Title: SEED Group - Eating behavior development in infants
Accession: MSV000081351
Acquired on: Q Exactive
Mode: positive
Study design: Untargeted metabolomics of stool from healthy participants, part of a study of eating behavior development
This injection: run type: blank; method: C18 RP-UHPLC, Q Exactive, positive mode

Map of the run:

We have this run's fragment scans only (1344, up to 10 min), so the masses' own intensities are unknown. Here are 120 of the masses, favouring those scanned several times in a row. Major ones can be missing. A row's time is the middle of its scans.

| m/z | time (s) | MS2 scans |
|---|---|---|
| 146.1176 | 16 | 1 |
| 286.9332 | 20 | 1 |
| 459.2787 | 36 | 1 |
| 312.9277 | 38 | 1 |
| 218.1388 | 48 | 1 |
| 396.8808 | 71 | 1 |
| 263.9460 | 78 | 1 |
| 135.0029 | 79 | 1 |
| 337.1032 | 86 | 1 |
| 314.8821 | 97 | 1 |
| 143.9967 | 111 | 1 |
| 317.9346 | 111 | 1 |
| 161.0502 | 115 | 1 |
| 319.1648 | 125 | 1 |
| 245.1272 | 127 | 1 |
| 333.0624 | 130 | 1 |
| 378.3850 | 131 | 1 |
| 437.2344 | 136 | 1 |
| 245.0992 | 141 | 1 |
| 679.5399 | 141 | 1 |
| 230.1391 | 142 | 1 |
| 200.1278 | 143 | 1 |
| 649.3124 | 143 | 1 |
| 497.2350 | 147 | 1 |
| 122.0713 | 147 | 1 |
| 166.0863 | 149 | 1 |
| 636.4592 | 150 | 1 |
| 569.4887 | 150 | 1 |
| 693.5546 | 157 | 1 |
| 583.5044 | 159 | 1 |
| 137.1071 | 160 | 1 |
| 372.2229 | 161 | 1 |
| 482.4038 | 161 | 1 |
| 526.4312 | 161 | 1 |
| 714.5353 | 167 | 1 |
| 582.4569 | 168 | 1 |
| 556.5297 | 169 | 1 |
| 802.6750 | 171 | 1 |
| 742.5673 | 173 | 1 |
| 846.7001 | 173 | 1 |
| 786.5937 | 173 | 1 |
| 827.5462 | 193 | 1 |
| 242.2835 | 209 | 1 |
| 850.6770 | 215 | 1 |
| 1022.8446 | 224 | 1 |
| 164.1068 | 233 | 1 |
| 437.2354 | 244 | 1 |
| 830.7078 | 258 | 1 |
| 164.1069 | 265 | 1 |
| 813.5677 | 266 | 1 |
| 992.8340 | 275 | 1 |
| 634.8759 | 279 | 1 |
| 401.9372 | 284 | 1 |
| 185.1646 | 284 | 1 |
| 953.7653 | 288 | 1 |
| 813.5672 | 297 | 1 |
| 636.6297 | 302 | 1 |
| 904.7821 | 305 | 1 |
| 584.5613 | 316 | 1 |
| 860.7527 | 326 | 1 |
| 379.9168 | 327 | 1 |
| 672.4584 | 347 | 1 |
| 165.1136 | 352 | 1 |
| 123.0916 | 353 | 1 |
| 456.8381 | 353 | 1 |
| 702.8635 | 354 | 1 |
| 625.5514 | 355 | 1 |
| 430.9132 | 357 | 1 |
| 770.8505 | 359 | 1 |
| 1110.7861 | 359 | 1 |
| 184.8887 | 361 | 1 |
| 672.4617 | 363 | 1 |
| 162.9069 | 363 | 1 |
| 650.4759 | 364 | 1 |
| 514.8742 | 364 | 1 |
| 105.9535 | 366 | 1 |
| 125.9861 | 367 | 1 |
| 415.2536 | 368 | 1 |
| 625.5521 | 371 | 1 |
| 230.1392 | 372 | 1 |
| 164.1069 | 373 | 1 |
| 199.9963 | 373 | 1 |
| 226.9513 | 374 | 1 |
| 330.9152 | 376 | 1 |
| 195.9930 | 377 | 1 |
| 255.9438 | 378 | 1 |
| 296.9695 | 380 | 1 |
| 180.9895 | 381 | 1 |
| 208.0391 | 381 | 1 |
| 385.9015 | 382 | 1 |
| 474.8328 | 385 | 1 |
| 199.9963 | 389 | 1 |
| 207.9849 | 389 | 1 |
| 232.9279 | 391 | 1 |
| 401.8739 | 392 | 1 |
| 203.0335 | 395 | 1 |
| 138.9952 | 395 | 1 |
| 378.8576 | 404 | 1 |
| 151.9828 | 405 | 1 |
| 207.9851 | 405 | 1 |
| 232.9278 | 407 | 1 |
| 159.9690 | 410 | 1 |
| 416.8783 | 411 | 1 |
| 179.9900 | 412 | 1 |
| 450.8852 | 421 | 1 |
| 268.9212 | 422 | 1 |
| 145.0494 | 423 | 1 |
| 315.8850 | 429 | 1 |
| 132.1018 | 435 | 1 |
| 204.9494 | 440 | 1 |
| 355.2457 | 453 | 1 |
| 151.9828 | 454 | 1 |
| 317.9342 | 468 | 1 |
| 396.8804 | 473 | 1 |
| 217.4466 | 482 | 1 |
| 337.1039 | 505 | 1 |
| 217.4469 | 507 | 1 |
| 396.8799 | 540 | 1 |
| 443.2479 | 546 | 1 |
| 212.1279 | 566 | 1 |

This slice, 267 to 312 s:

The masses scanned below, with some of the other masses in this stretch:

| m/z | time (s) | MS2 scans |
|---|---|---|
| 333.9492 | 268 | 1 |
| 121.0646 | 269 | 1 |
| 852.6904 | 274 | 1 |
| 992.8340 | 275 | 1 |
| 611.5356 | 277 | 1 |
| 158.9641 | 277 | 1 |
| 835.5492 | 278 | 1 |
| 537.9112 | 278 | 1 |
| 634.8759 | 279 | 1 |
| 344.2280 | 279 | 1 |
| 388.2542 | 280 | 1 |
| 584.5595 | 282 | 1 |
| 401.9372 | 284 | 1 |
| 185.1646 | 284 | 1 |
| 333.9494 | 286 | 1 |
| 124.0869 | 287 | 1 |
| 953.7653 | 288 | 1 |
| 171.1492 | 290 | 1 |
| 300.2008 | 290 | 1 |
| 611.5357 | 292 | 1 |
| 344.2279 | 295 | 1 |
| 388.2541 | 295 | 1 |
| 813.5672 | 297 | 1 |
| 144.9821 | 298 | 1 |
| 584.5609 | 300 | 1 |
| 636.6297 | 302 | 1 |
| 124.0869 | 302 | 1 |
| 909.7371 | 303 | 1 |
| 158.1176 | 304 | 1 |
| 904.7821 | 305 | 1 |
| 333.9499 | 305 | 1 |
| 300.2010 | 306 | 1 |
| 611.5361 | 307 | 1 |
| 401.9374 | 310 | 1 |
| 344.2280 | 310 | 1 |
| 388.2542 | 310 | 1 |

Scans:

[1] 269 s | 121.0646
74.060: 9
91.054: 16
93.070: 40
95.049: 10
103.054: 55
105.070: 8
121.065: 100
The ion is C8H9O+. Estimated probability 1.00.
Assigned peaks:
  m/z 91.054 C7H7+ loss of CH2O
  m/z 93.070 C7H9+ loss of CO
  m/z 95.049 C6H7O+ loss of C2H2
  m/z 103.054 C8H7+ loss of H2O
  m/z 121.065 C8H9O+ precursor

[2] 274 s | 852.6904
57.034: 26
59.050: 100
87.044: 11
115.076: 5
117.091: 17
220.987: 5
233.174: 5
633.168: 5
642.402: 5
Fragments with one fitting formula: 117.091 C6H13O2+, 87.044 C4H7O2+. No confident formula. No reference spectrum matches.

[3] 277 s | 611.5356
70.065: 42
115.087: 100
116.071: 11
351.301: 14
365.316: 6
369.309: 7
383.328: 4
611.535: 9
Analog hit: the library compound | CCCCCCCCCCCCCCC(=O)OC(CCCCCCC)CCCCCCC(=O)NC(CCCN)C(=O)O | [M+H]+ | delta +14.0157 | +CH2. That gives C36H70N2O5 ([M+H]+). Suggests one more CH2 (methylated form or homolog). The formula is firmer than the structure.
Assigned peaks:
  m/z 70.065 C4H8N+
  m/z 115.087 C5H11N2O+
  m/z 116.071 C5H10NO2+
  m/z 351.301 C21H39N2O2+
  m/z 365.316 C22H41N2O2+
  m/z 611.535 C36H71N2O5+ precursor

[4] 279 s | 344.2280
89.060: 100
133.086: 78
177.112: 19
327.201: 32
[M+NH4]+ of C14H30O8: heptaethylene glycol, OCCOCCOCCOCCOCCOCCOCCO. Estimated probability 0.96. Likely class: Organooxygen compounds.
Candidates for C14H30O8 [M+NH4]+, with the chance of each:
  heptaethylene glycol, OCCOCCOCCOCCOCCOCCOCCO, p=96%
  none of these, p=4%
Assigned peaks:
  m/z 89.060 C4H9O2+
  m/z 133.086 C6H13O3+
  m/z 177.112 C8H17O4+
  m/z 327.201 C14H31O8+ loss of NH3

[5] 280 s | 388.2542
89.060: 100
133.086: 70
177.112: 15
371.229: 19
[M+NH4]+ of C16H34O9: Octaethylene glycol, OCCOCCOCCOCCOCCOCCOCCOCCO. Estimated probability 0.90. Likely class: Organooxygen compounds.
Candidates for C16H34O9 [M+NH4]+, with the chance of each:
  Octaethylene glycol, OCCOCCOCCOCCOCCOCCOCCOCCO, p=90%
  none of these, p=10%
Assigned peaks:
  m/z 89.060 C4H9O2+
  m/z 133.086 C6H13O3+
  m/z 177.112 C8H17O4+
  m/z 371.229 C16H35O9+ loss of NH3

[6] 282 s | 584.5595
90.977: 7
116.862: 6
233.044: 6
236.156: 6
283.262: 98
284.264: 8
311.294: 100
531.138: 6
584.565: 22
C36H74NO4+; most likely C36H70O4 as [M+NH4]+. No structure assigned. Estimated probability 0.98. Likely class: Fatty Acyls.
Candidates for C36H70O4 [M+NH4]+, with the chance of each:
  2-hexadecanoyloxyethyl octadecanoate, CCCCCCCCCCCCCCCCCC(=O)OCCOC(=O)CCCCCCCCCCCCCCC, p=22%
  3-hexadecanoyloxybutyl hexadecanoate, CCCCCCCCCCCCCCCC(=O)OCCC(C)OC(=O)CCCCCCCCCCCCCCC, p=5%
  none of these, p=73%
Assigned peaks:
  m/z 283.262 C18H35O2+
  m/z 311.294 C20H39O2+
  m/z 584.565 C36H74NO4+ precursor

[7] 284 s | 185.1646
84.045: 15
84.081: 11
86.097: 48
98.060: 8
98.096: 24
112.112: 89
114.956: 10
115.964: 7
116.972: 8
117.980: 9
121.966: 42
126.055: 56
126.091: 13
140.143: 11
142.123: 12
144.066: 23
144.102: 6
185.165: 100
The ion is C10H21N2O+. Estimated probability 0.99.
Assigned peaks:
  m/z 84.045 C4H6NO+ loss of C6H15N
  m/z 84.081 C5H10N+ loss of C5H11NO
  m/z 86.097 C5H12N+ loss of C5H9NO
  m/z 98.060 C5H8NO+ loss of C5H13N
  m/z 98.096 C6H12N+ loss of C4H9NO
  m/z 112.112 C7H14N+ loss of C3H7NO
  m/z 126.091 C7H12NO+ loss of C3H9N
  m/z 140.143 C9H18N+ loss of CH3NO
  m/z 142.123 C8H16NO+ loss of C2H5N
  m/z 185.165 C10H21N2O+ precursor

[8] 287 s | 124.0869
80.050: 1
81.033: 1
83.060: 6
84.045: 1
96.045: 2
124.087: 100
The ion is C6H10N3+. Estimated probability 0.99.
Assigned peaks:
  m/z 80.050 C5H6N+ loss of CH4N2
  m/z 83.060 C4H7N2+ loss of C2H3N
  m/z 124.087 C6H10N3+ precursor

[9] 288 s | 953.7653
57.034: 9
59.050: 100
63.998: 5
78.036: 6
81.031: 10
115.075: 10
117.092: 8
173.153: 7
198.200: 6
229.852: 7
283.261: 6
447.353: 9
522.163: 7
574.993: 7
Fragments with one fitting formula: 173.153 C10H21O2+, 115.075 C6H11O2+, 59.050 C3H7O+. No confident formula. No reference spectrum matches.

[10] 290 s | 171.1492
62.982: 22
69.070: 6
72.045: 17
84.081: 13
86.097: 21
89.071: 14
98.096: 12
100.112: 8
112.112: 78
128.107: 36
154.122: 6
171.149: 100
C9H19N2O+; most likely C9H18N2O as [M+H]+. No structure assigned. Estimated probability 0.85.
Assigned peaks:
  m/z 69.070 C5H9+ loss of C4H10N2O
  m/z 72.045 C3H6NO+ loss of C6H13N
  m/z 84.081 C5H10N+ loss of C4H9NO
  m/z 86.097 C5H12N+ loss of C4H7NO
  m/z 89.071 C3H9N2O+ loss of C6H10
  m/z 98.096 C6H12N+ loss of C3H7NO
  m/z 100.112 C6H14N+ loss of C3H5NO
  m/z 112.112 C7H14N+ loss of C2H5NO
  m/z 128.107 C7H14NO+ loss of C2H5N
  m/z 154.122 C9H16NO+ loss of NH3
  m/z 171.149 C9H19N2O+ precursor

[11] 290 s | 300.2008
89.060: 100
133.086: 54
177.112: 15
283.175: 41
[M+NH4]+ of C12H26O7: Hexaethylene glycol, OCCOCCOCCOCCOCCOCCO. Estimated probability 0.94. Likely class: Organooxygen compounds.
Candidates for C12H26O7 [M+NH4]+, with the chance of each:
  Hexaethylene glycol, OCCOCCOCCOCCOCCOCCO, p=94%
  none of these, p=6%
Assigned peaks:
  m/z 89.060 C4H9O2+
  m/z 133.086 C6H13O3+
  m/z 283.175 C12H27O7+ loss of NH3

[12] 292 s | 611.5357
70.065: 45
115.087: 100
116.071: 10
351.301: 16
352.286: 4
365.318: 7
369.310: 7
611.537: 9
Level 3: related to the [M+H]+ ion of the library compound, CCCCCCCCCCCCCCC(=O)OC(CCCCCCC)CCCCCCC(=O)NC(CCCN)C(=O)O, with +CH2 (+14.0157 Da). So [M+H]+ of C36H70N2O5. Most simply one more CH2 (methylated form or homolog), position undetermined. Treat the relationship as a lead only.
Assigned peaks:
  m/z 70.065 C4H8N+
  m/z 115.087 C5H11N2O+
  m/z 116.071 C5H10NO2+
  m/z 351.301 C21H39N2O2+
  m/z 369.310 C21H41N2O3+
  m/z 611.537 C36H71N2O5+ precursor

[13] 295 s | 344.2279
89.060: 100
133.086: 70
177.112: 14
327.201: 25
[M+NH4]+ of C14H30O8: heptaethylene glycol, OCCOCCOCCOCCOCCOCCOCCO. Estimated probability 0.96. Likely class: Organooxygen compounds.
Candidates for C14H30O8 [M+NH4]+, with the chance of each:
  heptaethylene glycol, OCCOCCOCCOCCOCCOCCOCCO, p=96%
  none of these, p=4%
Assigned peaks:
  m/z 89.060 C4H9O2+
  m/z 133.086 C6H13O3+
  m/z 177.112 C8H17O4+
  m/z 327.201 C14H31O8+ loss of NH3

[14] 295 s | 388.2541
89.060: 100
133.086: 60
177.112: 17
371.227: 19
[M+NH4]+ of C16H34O9: Octaethylene glycol, OCCOCCOCCOCCOCCOCCOCCOCCO. Estimated probability 0.91. Likely class: Organooxygen compounds.
Candidates for C16H34O9 [M+NH4]+, with the chance of each:
  Octaethylene glycol, OCCOCCOCCOCCOCCOCCOCCOCCO, p=91%
  none of these, p=9%
Assigned peaks:
  m/z 89.060 C4H9O2+
  m/z 133.086 C6H13O3+
  m/z 177.112 C8H17O4+
  m/z 371.227 C16H35O9+ loss of NH3

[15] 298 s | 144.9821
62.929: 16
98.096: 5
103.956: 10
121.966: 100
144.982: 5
Reads as inorganic or metal-containing ion. Estimated probability 0.80.

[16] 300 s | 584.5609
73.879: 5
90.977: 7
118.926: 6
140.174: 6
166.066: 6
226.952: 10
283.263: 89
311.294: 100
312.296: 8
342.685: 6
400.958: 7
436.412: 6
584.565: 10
Tentative formulas, best first: C36H74NO4+ 0.90. If C36H74NO4+: fragment formulas: 311.294 C20H39O2+, 283.263 C18H35O2+. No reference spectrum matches.

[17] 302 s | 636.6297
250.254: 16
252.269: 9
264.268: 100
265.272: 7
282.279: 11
The fragments point to ceramide: Cer 18:1;O2/23:0, C41H81NO3, [M+H]+. Double-bond positions are not determined.
Assigned peaks:
  m/z 250.254 C17H32N+
  m/z 252.269 C17H34N+
  m/z 264.268 C18H34N+
  m/z 282.279 C18H36NO+

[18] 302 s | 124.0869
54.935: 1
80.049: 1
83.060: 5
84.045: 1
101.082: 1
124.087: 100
The ion is C6H10N3+. Estimated probability 0.99.
Assigned peaks:
  m/z 80.049 C5H6N+ loss of CH4N2
  m/z 83.060 C4H7N2+ loss of C2H3N
  m/z 124.087 C6H10N3+ precursor

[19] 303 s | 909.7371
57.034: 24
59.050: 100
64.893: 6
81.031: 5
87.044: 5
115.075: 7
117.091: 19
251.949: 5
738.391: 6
Fragments with one fitting formula: 117.091 C6H13O2+, 115.075 C6H11O2+, 59.050 C3H7O+. No confident formula. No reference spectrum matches.

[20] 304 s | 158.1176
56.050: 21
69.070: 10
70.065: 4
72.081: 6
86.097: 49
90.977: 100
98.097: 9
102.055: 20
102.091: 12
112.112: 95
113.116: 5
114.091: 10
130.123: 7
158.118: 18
C8H16NO2+; most likely C8H15NO2 as [M+H]+. No structure assigned. Estimated probability 0.90. Likely class: Carboxylic acids and derivatives.
Candidates for C8H15NO2 [M+H]+, with the chance of each:
  2-(ethenylamino)-4-methylpentanoic acid, C=CNC(CC(C)C)C(=O)O, p=7%
  2-methyl-4-(2-methylpropyl)-1,3-oxazolidin-5-one, CC(C)CC1NC(C)OC1=O, p=7%
  none of these, p=86%
Assigned peaks:
  m/z 56.050 C3H6N+ loss of C5H10O2
  m/z 69.070 C5H9+ loss of C3H7NO2
  m/z 70.065 C4H8N+ loss of C4H8O2
  m/z 72.081 C4H10N+ loss of C4H6O2
  m/z 86.097 C5H12N+ loss of C3H4O2
  m/z 98.097 C6H12N+ loss of C2H4O2
  m/z 102.055 C4H8NO2+ loss of C4H8
  m/z 102.091 C5H12NO+ loss of C3H4O
  m/z 112.112 C7H14N+ loss of CH2O2
  m/z 114.091 C6H12NO+ loss of C2H4O
  m/z 130.123 C7H16NO+ loss of CO
  m/z 158.118 C8H16NO2+ precursor

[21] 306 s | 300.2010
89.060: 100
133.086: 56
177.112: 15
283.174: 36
[M+NH4]+ of C12H26O7: Hexaethylene glycol, OCCOCCOCCOCCOCCOCCO. Estimated probability 0.94. Likely class: Organooxygen compounds.
Candidates for C12H26O7 [M+NH4]+, with the chance of each:
  Hexaethylene glycol, OCCOCCOCCOCCOCCOCCO, p=94%
  none of these, p=6%
Assigned peaks:
  m/z 89.060 C4H9O2+
  m/z 133.086 C6H13O3+
  m/z 283.174 C12H27O7+ loss of NH3

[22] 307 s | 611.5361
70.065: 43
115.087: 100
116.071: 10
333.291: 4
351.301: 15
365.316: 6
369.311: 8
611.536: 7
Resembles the [M+H]+ spectrum of a known compound (CCCCCCCCCCCCCCC(=O)OC(CCCCCCC)CCCCCCC(=O)NC(CCCN)C(=O)O, m/z 597.5201); the precursor differs by +CH2. Formula C36H70N2O5, [M+H]+. Reads as one more CH2 (methylated form or homolog). The scaffold is a hypothesis.
Assigned peaks:
  m/z 70.065 C4H8N+
  m/z 115.087 C5H11N2O+
  m/z 116.071 C5H10NO2+
  m/z 333.291 C21H37N2O+
  m/z 351.301 C21H39N2O2+
  m/z 365.316 C22H41N2O2+
  m/z 369.311 C21H41N2O3+
  m/z 611.536 C36H71N2O5+ precursor

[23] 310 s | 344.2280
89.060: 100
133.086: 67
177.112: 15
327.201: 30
[M+NH4]+ of C14H30O8: heptaethylene glycol, OCCOCCOCCOCCOCCOCCOCCO. Estimated probability 0.96. Likely class: Organooxygen compounds.
Candidates for C14H30O8 [M+NH4]+, with the chance of each:
  heptaethylene glycol, OCCOCCOCCOCCOCCOCCOCCO, p=96%
  none of these, p=4%
Assigned peaks:
  m/z 89.060 C4H9O2+
  m/z 133.086 C6H13O3+
  m/z 177.112 C8H17O4+
  m/z 327.201 C14H31O8+ loss of NH3

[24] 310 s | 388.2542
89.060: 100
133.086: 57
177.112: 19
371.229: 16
[M+NH4]+ of C16H34O9: Octaethylene glycol, OCCOCCOCCOCCOCCOCCOCCOCCO. Estimated probability 0.90. Likely class: Organooxygen compounds.
Candidates for C16H34O9 [M+NH4]+, with the chance of each:
  Octaethylene glycol, OCCOCCOCCOCCOCCOCCOCCOCCO, p=90%
  none of these, p=10%
Assigned peaks:
  m/z 89.060 C4H9O2+
  m/z 133.086 C6H13O3+
  m/z 177.112 C8H17O4+

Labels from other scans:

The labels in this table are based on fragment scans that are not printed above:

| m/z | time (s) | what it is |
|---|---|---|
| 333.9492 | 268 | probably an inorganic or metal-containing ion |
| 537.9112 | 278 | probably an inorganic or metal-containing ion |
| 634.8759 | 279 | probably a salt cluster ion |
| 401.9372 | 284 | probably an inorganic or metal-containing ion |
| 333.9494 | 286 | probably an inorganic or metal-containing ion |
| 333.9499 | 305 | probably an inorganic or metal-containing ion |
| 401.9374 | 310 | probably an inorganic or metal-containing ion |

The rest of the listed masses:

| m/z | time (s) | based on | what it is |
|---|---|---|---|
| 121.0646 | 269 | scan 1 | C8H9O+ |
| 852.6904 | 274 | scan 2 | unlabelled |
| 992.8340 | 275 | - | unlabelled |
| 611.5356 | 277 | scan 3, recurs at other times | probably C36H70N2O5 [M+H]+ (perhaps background, or a peak's tail) |
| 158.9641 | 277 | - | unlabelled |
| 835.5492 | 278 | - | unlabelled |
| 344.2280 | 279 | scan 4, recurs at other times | heptaethylene glycol, C14H30O8 [M+NH4]+, usually a lab contaminant (perhaps background, or a peak's tail) |
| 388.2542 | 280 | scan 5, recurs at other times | Octaethylene glycol, C16H34O9 [M+NH4]+, usually a lab contaminant (perhaps background, or a peak's tail) |
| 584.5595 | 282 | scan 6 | probably C36H70O4 [M+NH4]+ |
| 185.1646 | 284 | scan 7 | C10H21N2O+ |
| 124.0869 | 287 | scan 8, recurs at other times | C6H10N3+ (perhaps background, or a peak's tail) |
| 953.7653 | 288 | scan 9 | unlabelled |
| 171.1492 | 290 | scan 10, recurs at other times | probably C9H18N2O [M+H]+ (perhaps background, or a peak's tail) |
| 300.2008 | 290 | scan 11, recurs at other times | Hexaethylene glycol, C12H26O7 [M+NH4]+, usually a lab contaminant (perhaps background, or a peak's tail) |
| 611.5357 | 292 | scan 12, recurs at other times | probably C36H70N2O5 [M+H]+ (perhaps background, or a peak's tail) |
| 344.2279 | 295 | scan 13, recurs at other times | heptaethylene glycol, C14H30O8 [M+NH4]+, usually a lab contaminant (perhaps background, or a peak's tail) |
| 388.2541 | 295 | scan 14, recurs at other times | Octaethylene glycol, C16H34O9 [M+NH4]+, usually a lab contaminant (perhaps background, or a peak's tail) |
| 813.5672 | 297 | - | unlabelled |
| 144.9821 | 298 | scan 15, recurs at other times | probably an inorganic or metal-containing ion (perhaps background, or a peak's tail) |
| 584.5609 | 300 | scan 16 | unlabelled |
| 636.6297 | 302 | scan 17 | Cer 18:1;O2/23:0, C41H81NO3 [M+H]+ |
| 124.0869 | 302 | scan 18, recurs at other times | C6H10N3+ (perhaps background, or a peak's tail) |
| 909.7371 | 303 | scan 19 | unlabelled |
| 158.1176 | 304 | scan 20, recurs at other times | probably C8H15NO2 [M+H]+ (perhaps background, or a peak's tail) |
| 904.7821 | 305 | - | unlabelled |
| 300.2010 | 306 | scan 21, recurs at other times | Hexaethylene glycol, C12H26O7 [M+NH4]+, usually a lab contaminant (perhaps background, or a peak's tail) |
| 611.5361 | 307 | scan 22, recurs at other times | probably C36H70N2O5 [M+H]+ (perhaps background, or a peak's tail) |
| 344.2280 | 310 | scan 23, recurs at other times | heptaethylene glycol, C14H30O8 [M+NH4]+, usually a lab contaminant (perhaps background, or a peak's tail) |
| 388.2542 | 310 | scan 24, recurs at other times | Octaethylene glycol, C16H34O9 [M+NH4]+, usually a lab contaminant (perhaps background, or a peak's tail) |